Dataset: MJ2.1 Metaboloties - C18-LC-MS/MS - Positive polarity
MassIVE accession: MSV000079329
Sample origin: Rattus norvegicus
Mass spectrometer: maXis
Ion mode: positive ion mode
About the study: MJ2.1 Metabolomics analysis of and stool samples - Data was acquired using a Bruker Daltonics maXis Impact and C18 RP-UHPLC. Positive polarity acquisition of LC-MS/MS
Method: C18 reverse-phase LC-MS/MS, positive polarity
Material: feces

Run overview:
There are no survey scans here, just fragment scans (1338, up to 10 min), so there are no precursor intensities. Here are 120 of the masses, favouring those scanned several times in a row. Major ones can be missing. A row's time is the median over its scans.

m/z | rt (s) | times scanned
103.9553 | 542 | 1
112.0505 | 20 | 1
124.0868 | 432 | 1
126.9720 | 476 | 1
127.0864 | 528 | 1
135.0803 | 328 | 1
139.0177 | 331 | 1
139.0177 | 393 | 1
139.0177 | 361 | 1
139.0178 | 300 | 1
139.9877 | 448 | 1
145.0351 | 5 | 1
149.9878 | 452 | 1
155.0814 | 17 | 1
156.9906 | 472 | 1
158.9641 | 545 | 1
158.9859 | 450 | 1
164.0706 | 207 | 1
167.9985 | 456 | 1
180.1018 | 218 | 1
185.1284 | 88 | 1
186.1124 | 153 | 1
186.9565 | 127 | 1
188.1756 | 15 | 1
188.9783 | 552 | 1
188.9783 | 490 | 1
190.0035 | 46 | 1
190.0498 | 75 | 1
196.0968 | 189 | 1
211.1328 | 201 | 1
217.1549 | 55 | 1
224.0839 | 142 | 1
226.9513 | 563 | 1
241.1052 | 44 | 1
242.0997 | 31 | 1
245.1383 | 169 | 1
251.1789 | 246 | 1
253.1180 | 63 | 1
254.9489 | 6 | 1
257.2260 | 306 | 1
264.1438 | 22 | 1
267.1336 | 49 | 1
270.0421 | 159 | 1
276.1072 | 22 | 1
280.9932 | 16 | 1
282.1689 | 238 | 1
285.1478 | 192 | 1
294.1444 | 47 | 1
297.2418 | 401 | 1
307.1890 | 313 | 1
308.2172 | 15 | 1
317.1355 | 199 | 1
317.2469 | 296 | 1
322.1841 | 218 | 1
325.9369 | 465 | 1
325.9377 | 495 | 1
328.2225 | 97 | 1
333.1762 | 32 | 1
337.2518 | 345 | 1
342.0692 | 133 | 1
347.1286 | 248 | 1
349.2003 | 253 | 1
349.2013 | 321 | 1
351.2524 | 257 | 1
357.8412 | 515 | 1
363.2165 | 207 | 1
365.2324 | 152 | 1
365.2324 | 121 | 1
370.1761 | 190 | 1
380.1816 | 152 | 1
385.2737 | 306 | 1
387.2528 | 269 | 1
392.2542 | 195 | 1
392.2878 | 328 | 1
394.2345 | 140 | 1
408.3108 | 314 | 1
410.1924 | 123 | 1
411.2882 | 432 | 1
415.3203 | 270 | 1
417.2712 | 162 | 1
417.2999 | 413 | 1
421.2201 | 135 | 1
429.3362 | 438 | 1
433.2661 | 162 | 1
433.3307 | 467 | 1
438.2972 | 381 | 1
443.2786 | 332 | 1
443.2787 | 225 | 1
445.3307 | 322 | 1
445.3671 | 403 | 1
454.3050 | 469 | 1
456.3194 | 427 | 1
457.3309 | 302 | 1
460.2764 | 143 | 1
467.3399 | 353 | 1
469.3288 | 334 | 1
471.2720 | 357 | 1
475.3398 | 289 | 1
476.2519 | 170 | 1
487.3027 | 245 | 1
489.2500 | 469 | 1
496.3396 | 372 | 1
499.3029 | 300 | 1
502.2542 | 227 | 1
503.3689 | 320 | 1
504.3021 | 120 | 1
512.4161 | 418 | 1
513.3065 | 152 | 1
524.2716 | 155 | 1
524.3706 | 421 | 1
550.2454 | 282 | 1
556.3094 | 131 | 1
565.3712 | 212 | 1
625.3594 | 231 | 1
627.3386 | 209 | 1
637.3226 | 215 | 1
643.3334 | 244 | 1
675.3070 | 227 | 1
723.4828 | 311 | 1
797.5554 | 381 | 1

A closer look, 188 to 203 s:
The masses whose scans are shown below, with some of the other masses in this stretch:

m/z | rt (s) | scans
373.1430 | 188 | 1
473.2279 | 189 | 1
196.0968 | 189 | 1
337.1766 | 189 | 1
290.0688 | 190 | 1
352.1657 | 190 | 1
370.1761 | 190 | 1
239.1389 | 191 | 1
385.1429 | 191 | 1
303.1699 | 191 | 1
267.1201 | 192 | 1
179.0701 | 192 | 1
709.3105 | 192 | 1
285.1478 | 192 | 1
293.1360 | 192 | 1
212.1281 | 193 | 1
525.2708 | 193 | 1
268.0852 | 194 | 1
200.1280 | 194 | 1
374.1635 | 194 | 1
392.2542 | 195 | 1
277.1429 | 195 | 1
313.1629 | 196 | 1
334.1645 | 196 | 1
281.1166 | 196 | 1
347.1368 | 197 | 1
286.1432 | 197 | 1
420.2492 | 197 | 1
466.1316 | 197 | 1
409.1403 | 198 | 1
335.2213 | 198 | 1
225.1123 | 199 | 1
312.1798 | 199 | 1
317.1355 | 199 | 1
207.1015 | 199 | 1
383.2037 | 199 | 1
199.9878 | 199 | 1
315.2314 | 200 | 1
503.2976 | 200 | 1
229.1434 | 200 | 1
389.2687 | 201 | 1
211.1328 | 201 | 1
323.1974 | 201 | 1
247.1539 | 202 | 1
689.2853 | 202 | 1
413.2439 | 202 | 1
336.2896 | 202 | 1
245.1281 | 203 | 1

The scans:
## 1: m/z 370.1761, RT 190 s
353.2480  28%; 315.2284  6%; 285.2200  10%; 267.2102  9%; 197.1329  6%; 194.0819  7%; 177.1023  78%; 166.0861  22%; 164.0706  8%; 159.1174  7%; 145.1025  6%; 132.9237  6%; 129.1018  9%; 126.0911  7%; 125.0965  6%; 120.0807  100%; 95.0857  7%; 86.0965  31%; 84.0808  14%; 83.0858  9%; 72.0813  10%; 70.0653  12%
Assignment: Tentatively Gly-Phe-Phe, NCC(=O)NC(Cc1ccccc1)C(=O)NC(Cc1ccccc1)C(=O)O or a related isomer (C20H23N3O4, [M+H]+). Estimated probability 0.60. Likely class: Carboxylic acids and derivatives.
Peaks:
  70.0653 C4H8N+
  72.0813 C4H10N+
  83.0858 C6H11+
  84.0808 C5H10N+
  86.0965 C5H12N+
  95.0857 C7H11+
  120.0807 C8H10N+
  125.0965 C8H13O+
  126.0911 C7H12NO+
  129.1018 C6H13N2O+
  159.1174 C12H15+
  164.0706 C9H10NO2+
  166.0861 C9H12NO2+
  177.1023 C10H13N2O+ (loss of C10H11NO3)
  194.0819 C10H12NO3+ (loss of C10H12N2O)
  197.1329 C15H17+ (loss of C5H7N3O4)

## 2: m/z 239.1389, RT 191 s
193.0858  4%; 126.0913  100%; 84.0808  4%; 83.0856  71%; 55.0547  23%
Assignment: Ion formula C12H19N2O3+; adduct and structure open. Estimated probability 0.99.
Peaks:
  55.0547 C4H7+ (loss of C8H12N2O3)
  83.0856 C6H11+ (loss of C6H8N2O3)
  84.0808 C5H10N+ (loss of C7H9NO3)
  126.0913 C7H12NO+ (loss of C5H7NO2)
  193.0858 C11H13O3+ (loss of CH6N2)

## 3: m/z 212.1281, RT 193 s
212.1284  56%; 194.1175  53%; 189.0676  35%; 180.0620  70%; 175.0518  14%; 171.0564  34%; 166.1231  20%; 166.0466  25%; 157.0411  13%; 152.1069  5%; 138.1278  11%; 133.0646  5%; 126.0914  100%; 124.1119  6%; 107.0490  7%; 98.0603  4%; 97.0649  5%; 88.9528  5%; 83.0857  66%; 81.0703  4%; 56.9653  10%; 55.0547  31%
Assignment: Likely formula C11H17NO3 ([M+H]+, ion C11H18NO3+). Estimated probability 0.92.
Peaks:
  55.0547 C4H7+ (loss of C7H11NO3)
  81.0703 C6H9+ (loss of C5H9NO3)
  83.0857 C6H11+ (loss of C5H7NO3)
  97.0649 C6H9O+ (loss of C5H9NO2)
  98.0603 C5H8NO+ (loss of C6H10O2)
  107.0490 C7H7O+ (loss of C4H11NO2)
  124.1119 C8H14N+ (loss of C3H4O3)
  126.0914 C7H12NO+ (loss of C4H6O2)
  133.0646 C9H9O+
  138.1278 C9H16N+ (loss of C2H2O3)
  152.1069 C9H14NO+ (loss of C2H4O2)
  166.1231 C10H16NO+ (loss of CH2O2)
  194.1175 C11H16NO2+ (loss of H2O)
  212.1284 C11H18NO3+ precursor

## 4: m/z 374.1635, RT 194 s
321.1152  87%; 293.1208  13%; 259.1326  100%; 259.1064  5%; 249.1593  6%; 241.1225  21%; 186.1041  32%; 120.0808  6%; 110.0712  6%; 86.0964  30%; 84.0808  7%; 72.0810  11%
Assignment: Ion formula C17H28NO6S+; adduct and structure open. Estimated probability 0.95.
Peaks:
  186.1041 C13H14O+•
  241.1225 C16H17O2+
  259.1326 C16H19O3+
  293.1208 C16H21O3S+
  321.1152 C17H21O4S+ (loss of 2 H2O + NH3)

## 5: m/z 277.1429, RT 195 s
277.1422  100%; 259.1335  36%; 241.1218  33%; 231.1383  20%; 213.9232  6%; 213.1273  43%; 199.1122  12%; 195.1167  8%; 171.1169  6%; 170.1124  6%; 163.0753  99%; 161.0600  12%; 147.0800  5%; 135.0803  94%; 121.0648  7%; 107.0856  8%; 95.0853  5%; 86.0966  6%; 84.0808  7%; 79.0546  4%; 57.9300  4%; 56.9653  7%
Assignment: Ion formula C16H21O4+; adduct and structure open. Estimated probability 0.99.
Peaks:
  79.0546 C6H7+ (loss of C10H14O4)
  95.0853 C7H11+ (loss of C9H10O4)
  107.0856 C8H11+ (loss of C8H10O4)
  121.0648 C8H9O+ (loss of C8H12O3)
  135.0803 C9H11O+ (loss of C7H10O3)
  147.0800 C10H11O+ (loss of C6H10O3)
  161.0600 C10H9O2+ (loss of C6H12O2)
  163.0753 C10H11O2+ (loss of C6H10O2)
  171.1169 C13H15+ (loss of C3H6O4)
  195.1167 C15H15+
  199.1122 C14H15O+ (loss of C2H6O3)
  213.1273 C15H17O+ (loss of CH2O2 + H2O)
  231.1383 C15H19O2+ (loss of CH2O2)
  241.1218 C16H17O2+ (loss of 2 H2O)
  259.1335 C16H19O3+ (loss of H2O)
  277.1422 C16H21O4+ precursor

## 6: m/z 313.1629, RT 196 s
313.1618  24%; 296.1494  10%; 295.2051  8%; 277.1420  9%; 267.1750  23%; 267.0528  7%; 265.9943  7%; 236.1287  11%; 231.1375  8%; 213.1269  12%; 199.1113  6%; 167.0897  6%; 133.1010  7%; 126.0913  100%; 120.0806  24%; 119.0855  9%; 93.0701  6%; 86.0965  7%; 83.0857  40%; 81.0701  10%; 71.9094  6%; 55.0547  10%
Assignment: Low-mass fragments fit 133.1010 C10H13+, 120.0806 C8H10N+, 119.0855 C9H11+, 93.0701 C7H9+, 86.0965 C5H12N+, 83.0857 C6H11+, 81.0701 C6H9+, 55.0547 C4H7+. Commonly read as 120.0806 (phenylalanine immonium), though other structures fit.

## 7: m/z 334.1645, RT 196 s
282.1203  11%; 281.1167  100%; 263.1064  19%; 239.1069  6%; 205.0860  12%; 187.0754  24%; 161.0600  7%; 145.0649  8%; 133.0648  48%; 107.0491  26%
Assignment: Likely formula C18H20O5 ([M+NH4]+, ion C18H24NO5+). Estimated probability 0.99.
Peaks:
  107.0491 C7H7O+
  133.0648 C9H9O+
  145.0649 C10H9O+ (loss of C8H15NO4)
  161.0600 C10H9O2+ (loss of C8H15NO3)
  187.0754 C12H11O2+ (loss of C6H13NO3)
  205.0860 C12H13O3+ (loss of C6H11NO2)
  239.1069 C16H15O2+
  263.1064 C18H15O2+
  281.1167 C18H17O3+ (loss of 2 H2O + NH3)

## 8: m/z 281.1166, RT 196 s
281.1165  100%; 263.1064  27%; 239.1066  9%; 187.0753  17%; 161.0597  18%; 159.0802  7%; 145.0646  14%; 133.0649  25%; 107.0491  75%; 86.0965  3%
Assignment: Elutes with scan 7, and together they fit one molecule, C18H20O5, as [M+NH4]+ there and [M+H-2H2O]+ here. That would make the ion C18H17O3+.
Peaks:
  107.0491 C7H7O+ (loss of C11H10O2)
  133.0649 C9H9O+ (loss of C9H8O2)
  145.0646 C10H9O+ (loss of C8H8O2)
  159.0802 C11H11O+ (loss of C7H6O2)
  161.0597 C10H9O2+ (loss of C8H8O)
  187.0753 C12H11O2+ (loss of C6H6O)
  239.1066 C16H15O2+ (loss of C2H2O)
  263.1064 C18H15O2+ (loss of H2O)
  281.1165 C18H17O3+ precursor

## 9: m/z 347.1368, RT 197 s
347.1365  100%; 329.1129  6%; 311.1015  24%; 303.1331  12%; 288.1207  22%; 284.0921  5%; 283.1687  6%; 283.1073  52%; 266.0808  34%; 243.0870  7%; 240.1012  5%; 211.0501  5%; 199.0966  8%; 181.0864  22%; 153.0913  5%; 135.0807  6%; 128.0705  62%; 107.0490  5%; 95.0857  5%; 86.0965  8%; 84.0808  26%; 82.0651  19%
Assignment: Low-mass fragments fit 135.0807 C9H11O+, 95.0857 C7H11+, 86.0965 C5H12N+, 84.0808 C5H10N+, 82.0651 C5H8N+. Commonly read as 84.0808 (lysine or pipecolate immonium), though other structures fit.

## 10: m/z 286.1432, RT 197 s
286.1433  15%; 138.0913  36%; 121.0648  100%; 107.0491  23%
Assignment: Likely 3-(4-hydroxyphenyl)-N-[2-(4-hydroxyphenyl)ethyl]propanamide, O=C(CCc1ccc(O)cc1)NCCc1ccc(O)cc1 (C17H19NO3, [M+H]+). Estimated probability 0.72. Likely class: Phenols.
Peaks:
  107.0491 C7H7O+ hydroxybenzyl
  121.0648 C8H9O+ (loss of C9H11NO2)
  138.0913 C8H12NO+ (loss of C9H8O2)
  286.1433 C17H20NO3+ precursor
Possible structures for C17H19NO3 [M+H]+ (probability):
  3-(4-hydroxyphenyl)-N-[2-(4-hydroxyphenyl)ethyl]propanamide, O=C(CCc1ccc(O)cc1)NCCc1ccc(O)cc1 (72%)
  none of these (28%)

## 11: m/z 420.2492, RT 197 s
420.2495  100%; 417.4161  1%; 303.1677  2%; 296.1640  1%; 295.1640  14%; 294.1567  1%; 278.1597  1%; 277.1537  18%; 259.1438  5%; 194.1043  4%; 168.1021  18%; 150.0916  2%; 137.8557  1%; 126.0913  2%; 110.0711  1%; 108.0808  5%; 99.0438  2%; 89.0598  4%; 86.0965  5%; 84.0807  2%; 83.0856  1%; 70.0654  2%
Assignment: Tentative composition C22H34N3O5+. This scan alone may not settle the call. Estimated probability 0.75.
Peaks:
  70.0654 C4H8N+
  83.0856 C6H11+
  84.0807 C5H10N+
  86.0965 C5H12N+
  99.0438 C5H7O2+
  108.0808 C7H10N+
  110.0711 C5H8N3+
  126.0913 C7H12NO+
  150.0916 C9H12NO+
  168.1021 C9H14NO2+
  194.1043 C10H14N2O2+•
  259.1438 C15H19N2O2+ (loss of C7H15NO3)
  277.1537 C15H21N2O3+ (loss of C7H13NO2)
  295.1640 C15H23N2O4+ (loss of C7H11NO)
  296.1640 C19H22NO2+
  420.2495 C22H34N3O5+ precursor

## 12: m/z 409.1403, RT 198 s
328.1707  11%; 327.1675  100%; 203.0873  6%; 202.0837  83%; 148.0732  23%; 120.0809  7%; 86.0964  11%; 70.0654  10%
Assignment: Low-mass fragments fit 120.0809 C8H10N+, 86.0964 C5H12N+, 70.0654 C4H8N+.

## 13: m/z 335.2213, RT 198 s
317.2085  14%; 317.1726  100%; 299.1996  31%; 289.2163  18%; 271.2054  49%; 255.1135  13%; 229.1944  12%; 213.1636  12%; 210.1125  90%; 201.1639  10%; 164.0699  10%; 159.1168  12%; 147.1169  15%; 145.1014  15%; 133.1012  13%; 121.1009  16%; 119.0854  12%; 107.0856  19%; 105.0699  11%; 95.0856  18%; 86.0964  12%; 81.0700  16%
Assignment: Mass differences fit 2 H2O to 299.1996, CH2O2 to 289.2163, CH2O2 + H2O to 271.2054. Low-mass fragments fit 159.1168 C12H15+, 147.1169 C11H15+, 145.1014 C11H13+, 133.1012 C10H13+, 121.1009 C9H13+, 119.0854 C9H11+, 107.0856 C8H11+, 105.0699 C8H9+, 95.0856 C7H11+, 86.0964 C5H12N+, 81.0700 C6H9+.

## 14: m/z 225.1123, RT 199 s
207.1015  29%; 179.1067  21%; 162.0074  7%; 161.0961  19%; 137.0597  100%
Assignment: Likely formula C12H16O4 ([M+H]+, ion C12H17O4+). Estimated probability 0.97.
Peaks:
  137.0597 C8H9O2+ (loss of C4H8O2)
  161.0961 C11H13O+ (loss of CH2O2 + H2O)
  179.1067 C11H15O2+ (loss of CH2O2)
  207.1015 C12H15O3+ (loss of H2O)

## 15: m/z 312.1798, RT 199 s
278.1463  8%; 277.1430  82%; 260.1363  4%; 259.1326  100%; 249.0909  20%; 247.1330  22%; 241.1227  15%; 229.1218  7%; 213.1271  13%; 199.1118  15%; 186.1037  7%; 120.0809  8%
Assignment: Tentative composition C16H26NO5+. Estimated probability 0.54.
Peaks:
  199.1118 C14H15O+
  213.1271 C15H17O+
  229.1218 C15H17O2+
  241.1227 C16H17O2+
  247.1330 C15H19O3+
  259.1326 C16H19O3+ (loss of 2 H2O + NH3)
  277.1430 C16H21O4+ (loss of H2O + NH3)

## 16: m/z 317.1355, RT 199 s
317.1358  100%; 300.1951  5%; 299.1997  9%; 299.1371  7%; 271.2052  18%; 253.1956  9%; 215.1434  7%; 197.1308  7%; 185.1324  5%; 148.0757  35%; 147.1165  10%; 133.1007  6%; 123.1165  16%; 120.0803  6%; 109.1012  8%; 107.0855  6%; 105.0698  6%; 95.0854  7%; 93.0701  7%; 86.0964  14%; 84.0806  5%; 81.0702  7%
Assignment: Low-mass fragments fit 147.1165 C11H15+, 133.1007 C10H13+, 123.1165 C9H15+, 120.0803 C8H10N+, 109.1012 C8H13+, 107.0855 C8H11+, 105.0698 C8H9+, 95.0854 C7H11+, 93.0701 C7H9+, 86.0964 C5H12N+, 84.0806 C5H10N+, 81.0702 C6H9+. Commonly read as 120.0803 (phenylalanine immonium), 86.0964 (leucine or isoleucine immonium), 84.0806 (lysine or pipecolate immonium), though other structures fit.

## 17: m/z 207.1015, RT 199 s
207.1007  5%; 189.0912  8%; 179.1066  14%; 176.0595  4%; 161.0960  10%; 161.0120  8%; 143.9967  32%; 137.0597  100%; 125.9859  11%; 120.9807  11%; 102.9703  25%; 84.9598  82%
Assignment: Comes out with scan 14, and together they fit one molecule, C12H16O4, as [M+H]+ there and [M+H-H2O]+ here. So this ion is probably C12H15O3+.

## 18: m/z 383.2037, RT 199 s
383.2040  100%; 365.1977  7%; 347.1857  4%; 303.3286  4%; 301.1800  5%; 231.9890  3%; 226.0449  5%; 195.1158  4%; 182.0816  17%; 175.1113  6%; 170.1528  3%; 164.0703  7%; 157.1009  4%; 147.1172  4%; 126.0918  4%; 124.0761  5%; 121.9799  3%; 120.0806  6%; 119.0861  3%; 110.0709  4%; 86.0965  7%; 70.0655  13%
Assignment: Low-mass fragments fit 157.1009 C12H13+, 147.1172 C11H15+, 126.0918 C7H12NO+, 124.0761 C7H10NO+, 120.0806 C8H10N+, 119.0861 C9H11+, 110.0709 C5H8N3+, 86.0965 C5H12N+, 70.0655 C4H8N+. Commonly read as 120.0806 (phenylalanine immonium), 110.0709 (histidine immonium), 86.0965 (leucine or isoleucine immonium), though other structures fit.

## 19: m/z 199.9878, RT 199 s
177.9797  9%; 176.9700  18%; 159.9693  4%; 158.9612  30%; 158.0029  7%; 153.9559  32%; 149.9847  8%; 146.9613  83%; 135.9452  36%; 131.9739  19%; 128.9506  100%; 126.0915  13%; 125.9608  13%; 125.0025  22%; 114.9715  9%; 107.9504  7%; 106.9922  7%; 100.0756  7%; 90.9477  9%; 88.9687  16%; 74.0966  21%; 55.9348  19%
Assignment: Likely inorganic or metal-containing ion. Estimated probability 0.80.

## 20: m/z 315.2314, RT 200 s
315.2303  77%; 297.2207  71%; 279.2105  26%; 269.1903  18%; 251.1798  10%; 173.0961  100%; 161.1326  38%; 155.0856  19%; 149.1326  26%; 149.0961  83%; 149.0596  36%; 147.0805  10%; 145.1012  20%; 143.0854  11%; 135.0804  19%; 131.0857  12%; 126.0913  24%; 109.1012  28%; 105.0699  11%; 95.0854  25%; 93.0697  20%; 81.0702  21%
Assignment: Ion formula C21H31O2+; adduct and structure open. Estimated probability 1.00.
Peaks:
  81.0702 C6H9+
  93.0697 C7H9+
  95.0854 C7H11+
  105.0699 C8H9+
  109.1012 C8H13+
  131.0857 C10H11+ (loss of C11H20O2)
  135.0804 C9H11O+ (loss of C12H20O)
  143.0854 C11H11+ (loss of C10H20O2)
  145.1012 C11H13+ (loss of C10H18O2)
  147.0805 C10H11O+ (loss of C11H20O)
  149.0596 C9H9O2+ (loss of C12H22)
  149.0961 C10H13O+ (loss of C11H18O)
  149.1326 C11H17+ (loss of C10H14O2)
  155.0856 C12H11+ (loss of C9H20O2)
  161.1326 C12H17+ (loss of C9H14O2)
  173.0961 C12H13O+ (loss of C9H18O)
  251.1798 C19H23+
  269.1903 C19H25O+ (loss of C2H6O)
  279.2105 C21H27+ (loss of 2 H2O)
  297.2207 C21H29O+ (loss of H2O)
  315.2303 C21H31O2+ precursor

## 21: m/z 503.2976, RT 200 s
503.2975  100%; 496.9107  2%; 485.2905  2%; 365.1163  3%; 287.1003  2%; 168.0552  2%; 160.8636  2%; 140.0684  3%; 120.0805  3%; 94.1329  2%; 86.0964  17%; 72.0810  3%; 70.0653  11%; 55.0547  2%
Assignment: Low-mass fragments fit 168.0552 C10H6N3+, 120.0805 C8H10N+, 86.0964 C5H12N+, 72.0810 C4H10N+, 70.0653 C4H8N+, 55.0547 C4H7+. Commonly read as 120.0805 (phenylalanine immonium), 86.0964 (leucine or isoleucine immonium), 70.0653 (proline immonium), though other structures fit.

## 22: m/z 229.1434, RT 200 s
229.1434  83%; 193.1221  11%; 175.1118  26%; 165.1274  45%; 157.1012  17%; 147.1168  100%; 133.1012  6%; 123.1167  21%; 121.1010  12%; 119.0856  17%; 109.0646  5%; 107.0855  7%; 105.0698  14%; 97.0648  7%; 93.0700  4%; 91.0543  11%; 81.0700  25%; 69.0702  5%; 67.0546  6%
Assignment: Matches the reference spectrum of FA 12:2;O2: C12H20O4, ion [M+H]+. Class: fatty acid.
Peaks:
  67.0546 C5H7+ (loss of C7H14O4)
  69.0702 C5H9+ (loss of C7H12O4)
  81.0700 C6H9+ (loss of C6H12O4)
  91.0543 C7H7+
  93.0700 C7H9+ (loss of C5H12O4)
  97.0648 C6H9O+ (loss of C6H12O3)
  105.0698 C8H9+
  107.0855 C8H11+ (loss of C4H10O4)
  109.0646 C7H9O+ (loss of C5H12O3)
  119.0856 C9H11+
  121.1010 C9H13+ (loss of C3H8O4)
  123.1167 C9H15+ (loss of C3H6O4)
  133.1012 C10H13+
  147.1168 C11H15+
  157.1012 C12H13+
  165.1274 C11H17O+ (loss of CH2O2 + H2O)
  175.1118 C12H15O+ (loss of 3 H2O)
  193.1221 C12H17O2+ (loss of 2 H2O)
  229.1434 C12H21O4+ precursor

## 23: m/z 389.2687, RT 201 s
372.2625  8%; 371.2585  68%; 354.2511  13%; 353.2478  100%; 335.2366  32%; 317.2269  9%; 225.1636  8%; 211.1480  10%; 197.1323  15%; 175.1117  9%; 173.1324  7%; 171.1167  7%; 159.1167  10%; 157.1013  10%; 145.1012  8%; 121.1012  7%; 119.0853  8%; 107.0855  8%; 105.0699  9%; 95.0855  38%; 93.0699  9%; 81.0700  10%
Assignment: Ion formula C24H37O4+; adduct and structure open. Estimated probability 1.00. Likely class: Steroids and steroid derivatives.
Peaks:
  81.0700 C6H9+
  93.0699 C7H9+
  95.0855 C7H11+
  105.0699 C8H9+
  107.0855 C8H11+
  119.0853 C9H11+
  121.1012 C9H13+
  145.1012 C11H13+
  157.1013 C12H13+
  159.1167 C12H15+
  171.1167 C13H15+
  173.1324 C13H17+
  175.1117 C12H15O+
  197.1323 C15H17+ (loss of C9H20O4)
  211.1480 C16H19+ (loss of C8H18O4)
  225.1636 C17H21+ (loss of C7H16O4)
  317.2269 C24H29+
  335.2366 C24H31O+ (loss of 3 H2O)
  353.2478 C24H33O2+ (loss of 2 H2O)
  371.2585 C24H35O3+ (loss of H2O)

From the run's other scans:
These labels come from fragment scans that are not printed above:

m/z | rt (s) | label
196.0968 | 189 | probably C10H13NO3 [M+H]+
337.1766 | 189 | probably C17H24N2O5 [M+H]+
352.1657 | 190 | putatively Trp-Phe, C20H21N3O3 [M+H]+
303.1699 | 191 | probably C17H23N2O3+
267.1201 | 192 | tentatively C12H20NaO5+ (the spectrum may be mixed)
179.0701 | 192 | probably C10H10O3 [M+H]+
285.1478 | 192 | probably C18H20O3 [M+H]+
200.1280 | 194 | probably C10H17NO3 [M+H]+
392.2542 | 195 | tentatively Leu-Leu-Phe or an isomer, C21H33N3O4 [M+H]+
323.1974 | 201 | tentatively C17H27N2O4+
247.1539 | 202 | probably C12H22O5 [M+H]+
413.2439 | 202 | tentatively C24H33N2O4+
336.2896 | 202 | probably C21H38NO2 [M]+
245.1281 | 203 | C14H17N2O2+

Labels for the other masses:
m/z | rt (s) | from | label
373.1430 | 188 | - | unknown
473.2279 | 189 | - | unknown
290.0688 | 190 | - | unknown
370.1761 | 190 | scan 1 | tentatively Gly-Phe-Phe or an isomer, C20H23N3O4 [M+H]+
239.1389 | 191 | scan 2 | C12H19N2O3+
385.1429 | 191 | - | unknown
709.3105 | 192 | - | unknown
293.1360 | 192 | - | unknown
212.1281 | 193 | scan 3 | probably C11H17NO3 [M+H]+
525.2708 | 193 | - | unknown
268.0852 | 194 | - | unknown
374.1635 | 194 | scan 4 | C17H28NO6S+
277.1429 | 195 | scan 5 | C16H21O4+
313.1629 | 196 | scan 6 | unknown
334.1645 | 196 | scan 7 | probably C18H20O5 [M+NH4]+
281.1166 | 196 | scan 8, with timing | probably [M+H-2H2O]+ of the molecule that gives 334.1645 (C18H20O5)
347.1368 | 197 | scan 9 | unknown
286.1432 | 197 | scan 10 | likely 3-(4-hydroxyphenyl)-N-[2-(4-hydroxyphenyl)ethyl]propanamide, C17H19NO3 [M+H]+
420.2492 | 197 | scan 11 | tentatively C22H34N3O5+
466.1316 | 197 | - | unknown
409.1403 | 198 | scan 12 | unknown
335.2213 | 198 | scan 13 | unknown
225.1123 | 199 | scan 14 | probably C12H16O4 [M+H]+
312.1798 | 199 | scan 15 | tentatively C16H26NO5+
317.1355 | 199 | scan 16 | unknown
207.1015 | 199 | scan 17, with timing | probably [M+H-H2O]+ of the molecule that gives 225.1123 (C12H16O4)
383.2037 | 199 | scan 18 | unknown
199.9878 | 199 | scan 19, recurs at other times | probably an inorganic or metal-containing ion (perhaps background, or a peak's tail)
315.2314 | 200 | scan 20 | C21H31O2+
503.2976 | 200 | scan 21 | unknown
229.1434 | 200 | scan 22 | putatively FA 12:2;O2, C12H20O4 [M+H]+
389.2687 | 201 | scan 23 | C24H37O4+
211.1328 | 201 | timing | probably [M+H-H2O]+ of the molecule that gives 229.1434 (putatively FA 12:2;O2)
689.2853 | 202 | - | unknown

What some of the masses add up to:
- At 196 s, 2 masses probably come from one molecule, C18H20O5: 334.1645 [M+NH4]+ and 281.1166 [M+H-2H2O]+.
- At 199 s, 2 masses probably come from one molecule, C12H16O4: 225.1123 [M+H]+ and 207.1015 [M+H-H2O]+.
- At 200 s, 2 masses probably come from one molecule, putatively FA 12:2;O2 (C12H20O4): 229.1434 [M+H]+ and 211.1328 [M+H-H2O]+.